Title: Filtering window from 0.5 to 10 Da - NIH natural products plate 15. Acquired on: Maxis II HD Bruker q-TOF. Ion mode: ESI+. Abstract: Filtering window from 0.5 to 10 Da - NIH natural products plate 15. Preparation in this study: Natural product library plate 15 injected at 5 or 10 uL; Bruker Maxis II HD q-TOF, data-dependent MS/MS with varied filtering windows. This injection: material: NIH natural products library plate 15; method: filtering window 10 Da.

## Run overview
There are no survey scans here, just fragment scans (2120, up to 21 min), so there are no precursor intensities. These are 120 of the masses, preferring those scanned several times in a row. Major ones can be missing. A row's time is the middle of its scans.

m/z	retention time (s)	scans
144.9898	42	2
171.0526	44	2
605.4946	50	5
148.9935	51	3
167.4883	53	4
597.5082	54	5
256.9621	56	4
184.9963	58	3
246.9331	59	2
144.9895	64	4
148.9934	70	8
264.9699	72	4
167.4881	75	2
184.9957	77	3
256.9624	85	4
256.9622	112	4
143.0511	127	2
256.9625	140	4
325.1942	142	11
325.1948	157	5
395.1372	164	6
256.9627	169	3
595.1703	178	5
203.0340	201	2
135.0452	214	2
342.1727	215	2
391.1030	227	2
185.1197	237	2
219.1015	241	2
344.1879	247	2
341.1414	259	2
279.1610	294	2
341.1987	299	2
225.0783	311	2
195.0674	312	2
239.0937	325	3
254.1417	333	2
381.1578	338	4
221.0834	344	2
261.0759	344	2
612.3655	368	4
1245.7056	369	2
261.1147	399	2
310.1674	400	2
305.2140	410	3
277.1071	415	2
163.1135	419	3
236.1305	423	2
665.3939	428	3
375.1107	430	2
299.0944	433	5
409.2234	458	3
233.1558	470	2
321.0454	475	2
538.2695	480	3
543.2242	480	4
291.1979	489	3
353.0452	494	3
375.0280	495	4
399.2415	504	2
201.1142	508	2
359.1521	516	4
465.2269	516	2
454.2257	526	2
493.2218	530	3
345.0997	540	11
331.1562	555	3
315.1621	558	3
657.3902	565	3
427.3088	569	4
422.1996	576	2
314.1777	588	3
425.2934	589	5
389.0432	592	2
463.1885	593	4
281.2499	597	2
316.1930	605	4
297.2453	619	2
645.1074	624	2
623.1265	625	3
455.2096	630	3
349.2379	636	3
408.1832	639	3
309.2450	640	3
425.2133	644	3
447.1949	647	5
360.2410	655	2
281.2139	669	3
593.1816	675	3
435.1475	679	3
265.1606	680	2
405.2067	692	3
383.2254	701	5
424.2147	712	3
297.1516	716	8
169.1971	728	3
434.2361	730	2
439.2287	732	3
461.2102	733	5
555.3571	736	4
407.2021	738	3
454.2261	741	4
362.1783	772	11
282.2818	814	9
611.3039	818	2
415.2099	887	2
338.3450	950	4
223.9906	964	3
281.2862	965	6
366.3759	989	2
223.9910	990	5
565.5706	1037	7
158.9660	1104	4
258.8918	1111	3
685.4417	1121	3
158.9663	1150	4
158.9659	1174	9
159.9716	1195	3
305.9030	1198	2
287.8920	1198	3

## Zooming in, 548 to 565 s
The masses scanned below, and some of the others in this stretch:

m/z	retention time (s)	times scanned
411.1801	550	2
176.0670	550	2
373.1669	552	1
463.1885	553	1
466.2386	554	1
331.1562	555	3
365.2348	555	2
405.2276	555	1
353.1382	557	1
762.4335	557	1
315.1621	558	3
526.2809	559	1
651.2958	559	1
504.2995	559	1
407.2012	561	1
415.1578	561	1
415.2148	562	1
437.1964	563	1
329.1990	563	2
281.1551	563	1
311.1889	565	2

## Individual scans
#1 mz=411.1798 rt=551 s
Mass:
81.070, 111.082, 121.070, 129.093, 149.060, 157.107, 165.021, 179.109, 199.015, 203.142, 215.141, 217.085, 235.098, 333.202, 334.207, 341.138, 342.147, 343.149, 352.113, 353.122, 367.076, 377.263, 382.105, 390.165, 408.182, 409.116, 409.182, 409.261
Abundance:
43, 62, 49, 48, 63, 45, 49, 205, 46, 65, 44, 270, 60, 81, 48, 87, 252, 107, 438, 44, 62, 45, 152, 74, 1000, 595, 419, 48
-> Tentative composition C22H28NaO6+. A better scan would help confirm this. Much of the strong signal is not assigned to this ion.

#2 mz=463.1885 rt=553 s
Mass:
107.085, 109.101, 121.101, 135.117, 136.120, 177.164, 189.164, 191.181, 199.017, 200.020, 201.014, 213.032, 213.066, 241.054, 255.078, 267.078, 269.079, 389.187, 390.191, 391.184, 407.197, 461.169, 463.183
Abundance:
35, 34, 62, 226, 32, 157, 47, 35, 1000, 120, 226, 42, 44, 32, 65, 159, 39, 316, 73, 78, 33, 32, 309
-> Likely formula C23H33ClO6 ([M+Na]+, ion C23H33ClNaO6+). Another ion of the same compound would help confirm this.
Peak assignments: 121.101 C9H13+; 135.117 C10H15+; 177.164 C13H21+; 189.164 C14H21+; 213.066 C9H15ClNaO2+; 267.078 C14H16ClO3+ (C9H17NaO3 lost); 389.187 C21H31ClNaO3+ (C2H2O3 lost); 463.183 precursor

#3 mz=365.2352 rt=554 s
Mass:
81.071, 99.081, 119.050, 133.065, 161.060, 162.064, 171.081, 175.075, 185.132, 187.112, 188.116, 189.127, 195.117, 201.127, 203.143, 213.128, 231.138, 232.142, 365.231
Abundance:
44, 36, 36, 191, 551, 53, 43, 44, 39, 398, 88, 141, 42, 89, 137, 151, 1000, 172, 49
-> Ion formula C21H33O5+; adduct and structure open. Class: Naphthofurans.
Peak assignments: 133.065 C9H9O+; 161.060 C10H9O2+; 171.081 C12H11O+; 175.075 C11H11O2+ (C10H22O3 lost); 187.112 C13H15O+ (C8H18O4 lost); 189.127 C13H17O+ (C8H16O4 lost); 195.117 C15H15+; 201.127 C14H17O+ (C7H16O4 lost); 203.143 C14H19O+ (C7H14O4 lost); 231.138 C15H19O2+ (C6H14O3 lost); 365.231 precursor

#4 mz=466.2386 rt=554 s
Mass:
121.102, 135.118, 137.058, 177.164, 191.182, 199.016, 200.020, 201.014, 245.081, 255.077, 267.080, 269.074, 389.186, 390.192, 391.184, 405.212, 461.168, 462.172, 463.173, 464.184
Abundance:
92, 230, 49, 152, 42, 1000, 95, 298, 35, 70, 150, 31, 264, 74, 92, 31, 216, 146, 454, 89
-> Fragments with one fitting formula: 135.118 C10H15+, 121.102 C9H13+.

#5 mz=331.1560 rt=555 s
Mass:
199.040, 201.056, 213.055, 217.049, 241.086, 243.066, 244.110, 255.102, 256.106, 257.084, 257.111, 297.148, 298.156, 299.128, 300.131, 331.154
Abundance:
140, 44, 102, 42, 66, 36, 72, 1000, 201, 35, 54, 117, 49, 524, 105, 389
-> Ion formula C19H23O5+; adduct and structure open.
Peak assignments: 199.040 C12H7O3+ (C7H16O2 lost); 201.056 C12H9O3+ (C7H14O2 lost); 213.055 C13H9O3+ (C6H14O2 lost); 217.049 C12H9O4+ (C7H14O lost); 241.086 C15H13O3+ (C4H10O2 lost); 255.102 C16H15O3+ (C3H8O2 lost); 299.128 C18H19O4+ (CH4O lost); 331.154 precursor

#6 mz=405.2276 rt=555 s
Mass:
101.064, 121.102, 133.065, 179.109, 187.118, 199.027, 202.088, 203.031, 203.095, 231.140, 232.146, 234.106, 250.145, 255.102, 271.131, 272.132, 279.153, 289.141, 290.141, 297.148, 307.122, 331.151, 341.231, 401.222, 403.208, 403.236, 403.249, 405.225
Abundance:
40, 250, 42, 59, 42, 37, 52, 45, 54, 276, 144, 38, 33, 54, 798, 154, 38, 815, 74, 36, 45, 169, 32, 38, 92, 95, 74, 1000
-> [M+Na]+ of C21H34O6; best candidate, uncertain: CCCCCC(=O)OC1C=C2COC(O)C2(O)C2(C)C(O)CCC(C)(C)C12.
Peak assignments: 121.102 C9H13+; 133.065 C9H9O+; 231.140 C15H19O2+; 232.146 C15H20O2+•; 271.131 C15H20NaO3+ (C6H14O3 lost); 289.141 C15H22NaO4+ (C6H12O2 lost); 331.151 C17H24NaO5+ (C4H10O lost); 405.225 precursor
Ranked candidates for C21H34O6 [M+Na]+: CCCCCC(=O)OC1C=C2COC(O)C2(O)C2(C)C(O)CCC(C)(C)C12, p=0.52; CCCCCC(=O)OC1C=C(CO)C(O)(C(=O)O)C2(C)CCCC(C)(C)C12 (in silico), p=0.03; none of these, p=0.45

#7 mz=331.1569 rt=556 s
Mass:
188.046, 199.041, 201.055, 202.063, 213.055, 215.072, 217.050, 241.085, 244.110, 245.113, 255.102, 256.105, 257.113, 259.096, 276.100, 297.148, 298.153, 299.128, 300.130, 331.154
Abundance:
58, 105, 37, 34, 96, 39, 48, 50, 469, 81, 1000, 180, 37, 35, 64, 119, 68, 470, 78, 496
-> Ion formula C19H23O5+; adduct and structure open.
Peak assignments: 213.055 C13H9O3+ (C6H14O2 lost); 217.050 C12H9O4+ (C7H14O lost); 244.110 C15H16O3+•; 255.102 C16H15O3+ (C3H8O2 lost); 299.128 C18H19O4+ (CH4O lost); 331.154 precursor

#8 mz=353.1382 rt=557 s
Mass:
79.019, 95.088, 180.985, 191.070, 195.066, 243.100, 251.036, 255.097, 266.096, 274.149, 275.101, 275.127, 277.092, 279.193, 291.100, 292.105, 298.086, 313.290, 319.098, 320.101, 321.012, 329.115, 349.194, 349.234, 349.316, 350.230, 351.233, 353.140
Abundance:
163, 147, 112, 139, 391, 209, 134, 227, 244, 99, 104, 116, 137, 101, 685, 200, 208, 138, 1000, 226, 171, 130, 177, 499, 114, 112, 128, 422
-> Ion formula C19H22NaO5+; adduct and structure open. Another ion of the same compound would help confirm this. Much of the strong signal is not assigned to this ion.

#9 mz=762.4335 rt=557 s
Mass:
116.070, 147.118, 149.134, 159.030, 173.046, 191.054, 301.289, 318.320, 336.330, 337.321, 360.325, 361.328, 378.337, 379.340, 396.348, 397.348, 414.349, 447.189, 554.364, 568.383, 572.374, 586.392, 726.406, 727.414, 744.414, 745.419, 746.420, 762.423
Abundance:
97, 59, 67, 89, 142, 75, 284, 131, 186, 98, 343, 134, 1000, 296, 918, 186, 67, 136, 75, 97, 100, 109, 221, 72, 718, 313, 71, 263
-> Mass differences fit 2 H2O to 726.406. Fragments with one fitting formula: 116.070 C5H10NO2+.

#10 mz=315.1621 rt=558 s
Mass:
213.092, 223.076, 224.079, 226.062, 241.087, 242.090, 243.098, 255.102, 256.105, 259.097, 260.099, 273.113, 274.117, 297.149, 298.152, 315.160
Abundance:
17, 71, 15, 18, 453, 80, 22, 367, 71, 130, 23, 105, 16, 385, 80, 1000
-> C19H22O4, [M+H]+: 6-(1,1-dimethylallyl)-2-(1-hydroxy-1-methylethyl)-2,3-dihydro-7h-furo[3,2-g]chromen-7-one or an isomer (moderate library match). C=CC(C)(C)c1cc2cc3c(cc2oc1=O)OC(C(C)(C)O)C3. Belongs to Phenylpropanoids and polyketides > Coumarins and derivatives.
Peak assignments: 213.092 C14H13O2+ (C5H10O2 lost); 241.087 C15H13O3+ (C4H10O lost); 255.102 C16H15O3+ (C3H8O lost); 259.097 C15H15O4+ (C4H8 lost); 273.113 C16H17O4+ (C3H6 lost); 315.160 precursor

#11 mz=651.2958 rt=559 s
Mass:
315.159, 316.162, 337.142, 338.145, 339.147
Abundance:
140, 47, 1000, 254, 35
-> [2M+Na]+ of C19H22O4; best candidate, uncertain: C=CC(C)(C)c1cc2cc3c(cc2oc1=O)OC(C(C)(C)O)C3. Class: Coumarins and derivatives. Another ion of the same compound would help confirm this.
Peak assignments: 337.142 C19H22NaO4+

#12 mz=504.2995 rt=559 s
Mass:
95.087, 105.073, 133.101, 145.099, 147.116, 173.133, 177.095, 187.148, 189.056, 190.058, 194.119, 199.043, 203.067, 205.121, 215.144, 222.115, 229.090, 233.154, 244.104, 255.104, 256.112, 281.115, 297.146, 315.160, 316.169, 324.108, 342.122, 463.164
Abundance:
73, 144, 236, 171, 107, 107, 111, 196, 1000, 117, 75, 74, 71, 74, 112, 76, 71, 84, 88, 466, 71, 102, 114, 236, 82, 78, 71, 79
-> Fragments with one fitting formula: 173.133 C13H17+, 133.101 C10H13+.

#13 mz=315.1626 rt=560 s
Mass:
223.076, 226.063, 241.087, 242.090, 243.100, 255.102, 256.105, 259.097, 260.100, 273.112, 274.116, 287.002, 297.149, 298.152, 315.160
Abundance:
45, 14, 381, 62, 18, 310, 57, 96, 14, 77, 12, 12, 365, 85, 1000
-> Ion formula C19H23O4+; adduct and structure open. Class: Coumarins and derivatives.
Peak assignments: 241.087 C15H13O3+ (C4H10O lost); 255.102 C16H15O3+ (C3H8O lost); 259.097 C15H15O4+ (C4H8 lost); 273.112 C16H17O4+ (C3H6 lost); 297.149 C19H21O3+ (H2O lost); 315.160 precursor

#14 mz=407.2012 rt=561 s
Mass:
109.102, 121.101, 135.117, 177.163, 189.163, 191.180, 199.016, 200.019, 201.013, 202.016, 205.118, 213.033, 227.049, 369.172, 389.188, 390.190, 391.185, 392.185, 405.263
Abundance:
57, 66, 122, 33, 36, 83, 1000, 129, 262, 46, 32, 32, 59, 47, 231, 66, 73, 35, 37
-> Likely formula C23H31ClO4 ([M+H]+, ion C23H32ClO4+). A better scan would help confirm this.
Peak assignments: 109.102 C8H13+; 121.101 C9H13+; 135.117 C10H15+; 191.180 C14H23+; 199.016 C9H8ClO3+; 389.188 C23H30ClO3+ (H2O lost)
Ranked candidates for C23H31ClO4 [M+H]+: C=C1CCC(O)C(C)(C)C1CCC(C)=CCc1c(O)c(Cl)c(C)c(C=O)c1O, p=0.06; Ilicicolin C, CC(=CCc1c(O)c(Cl)c(C)c(C=O)c1O)CCC1(C)C(C)CCC(=O)C1C, p=0.05; none of these, p=0.89

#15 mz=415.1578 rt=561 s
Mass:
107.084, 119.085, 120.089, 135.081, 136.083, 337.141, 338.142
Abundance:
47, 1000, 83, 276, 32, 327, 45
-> Fragments with one fitting formula: 135.081 C9H11O+, 119.085 C9H11+.

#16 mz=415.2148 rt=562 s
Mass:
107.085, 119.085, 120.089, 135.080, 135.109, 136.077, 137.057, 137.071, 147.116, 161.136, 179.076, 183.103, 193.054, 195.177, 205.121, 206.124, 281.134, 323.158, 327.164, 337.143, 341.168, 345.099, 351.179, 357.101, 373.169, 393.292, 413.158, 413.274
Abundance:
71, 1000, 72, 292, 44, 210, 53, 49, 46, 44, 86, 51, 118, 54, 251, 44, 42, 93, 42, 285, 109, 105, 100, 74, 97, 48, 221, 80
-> Likely formula C24H30O6 ([M+H]+, ion C24H31O6+).
Peak assignments: 107.085 C8H11+; 119.085 C9H11+; 135.080 C9H11O+; 147.116 C11H15+; 183.103 C10H15O3+; 281.134 C22H17+; 337.143 C21H21O4+; 351.179 C19H27O6+ (C5H4 lost)

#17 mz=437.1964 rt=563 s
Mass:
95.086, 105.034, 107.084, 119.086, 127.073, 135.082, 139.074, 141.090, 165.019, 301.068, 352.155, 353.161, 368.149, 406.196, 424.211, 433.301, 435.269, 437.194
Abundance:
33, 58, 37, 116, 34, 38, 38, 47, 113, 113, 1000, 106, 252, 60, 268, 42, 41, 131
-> Appears at about the same time as scan 16, and the two masses fit one molecule, C24H30O6, as [M+H]+ there and [M+Na]+ here. That would make the ion C24H30NaO6+.

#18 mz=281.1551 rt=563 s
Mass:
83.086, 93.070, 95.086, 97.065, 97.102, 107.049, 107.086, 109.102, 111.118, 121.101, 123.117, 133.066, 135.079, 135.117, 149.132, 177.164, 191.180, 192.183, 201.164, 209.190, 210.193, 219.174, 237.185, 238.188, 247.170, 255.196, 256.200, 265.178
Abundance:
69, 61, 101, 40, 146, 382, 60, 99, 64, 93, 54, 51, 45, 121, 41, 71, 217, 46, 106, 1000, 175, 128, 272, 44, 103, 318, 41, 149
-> Fragments with one fitting formula: 135.117 C10H15+, 123.117 C9H15+, 121.101 C9H13+, 111.118 C8H15+, 109.102 C8H13+, 107.086 C8H11+, 97.102 C7H13+, 95.086 C7H11+, 93.070 C7H9+, 83.086 C6H11+.

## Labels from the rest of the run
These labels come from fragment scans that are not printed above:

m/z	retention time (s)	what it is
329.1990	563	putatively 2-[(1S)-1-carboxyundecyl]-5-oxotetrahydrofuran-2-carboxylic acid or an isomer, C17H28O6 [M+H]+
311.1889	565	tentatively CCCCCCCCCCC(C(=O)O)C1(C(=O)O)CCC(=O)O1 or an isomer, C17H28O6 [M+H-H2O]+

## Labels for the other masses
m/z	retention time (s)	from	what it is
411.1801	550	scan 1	tentatively C22H28NaO6+ (the spectrum may be mixed)
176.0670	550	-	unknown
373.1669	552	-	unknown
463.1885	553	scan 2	probably C23H33ClO6 [M+Na]+
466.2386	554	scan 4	unknown
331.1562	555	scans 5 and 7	C19H23O5+
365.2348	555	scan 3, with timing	probably [M+H-H2O]+ of the molecule that gives 405.2276 (C21H34O6)
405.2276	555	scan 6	tentatively CCCCCC(=O)OC1C=C2COC(O)C2(O)C2(C)C(O)CCC(C)(C)C12, C21H34O6 [M+Na]+
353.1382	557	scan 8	probably C19H22NaO5+ (the spectrum may be mixed)
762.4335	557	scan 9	unknown
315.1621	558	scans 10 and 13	tentatively 6-(1,1-dimethylallyl)-2-(1-hydroxy-1-methylethyl)-2,3-dihydro-7h-furo[3,2-g]chromen-7-one or an isomer, C19H22O4 [M+H]+
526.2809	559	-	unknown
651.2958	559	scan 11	tentatively C=CC(C)(C)c1cc2cc3c(cc2oc1=O)OC(C(C)(C)O)C3, C19H22O4 [2M+Na]+
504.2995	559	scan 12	unknown
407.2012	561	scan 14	probably C23H31ClO4 [M+H]+
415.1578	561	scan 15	unknown
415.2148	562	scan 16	probably C24H30O6 [M+H]+
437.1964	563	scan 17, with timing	probably [M+Na]+ of the molecule that gives 415.2148 (C24H30O6)
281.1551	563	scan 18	unknown

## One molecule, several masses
- At 555 s, 2 masses probably come from one molecule, tentatively CCCCCC(=O)OC1C=C2COC(O)C2(O)C2(C)C(O)CCC(C)(C)C12 (C21H34O6): 405.2276 [M+Na]+ and 365.2348 [M+H-H2O]+.
- At 562 s, 2 masses probably come from one molecule, C24H30O6: 415.2148 [M+H]+ and 437.1964 [M+Na]+.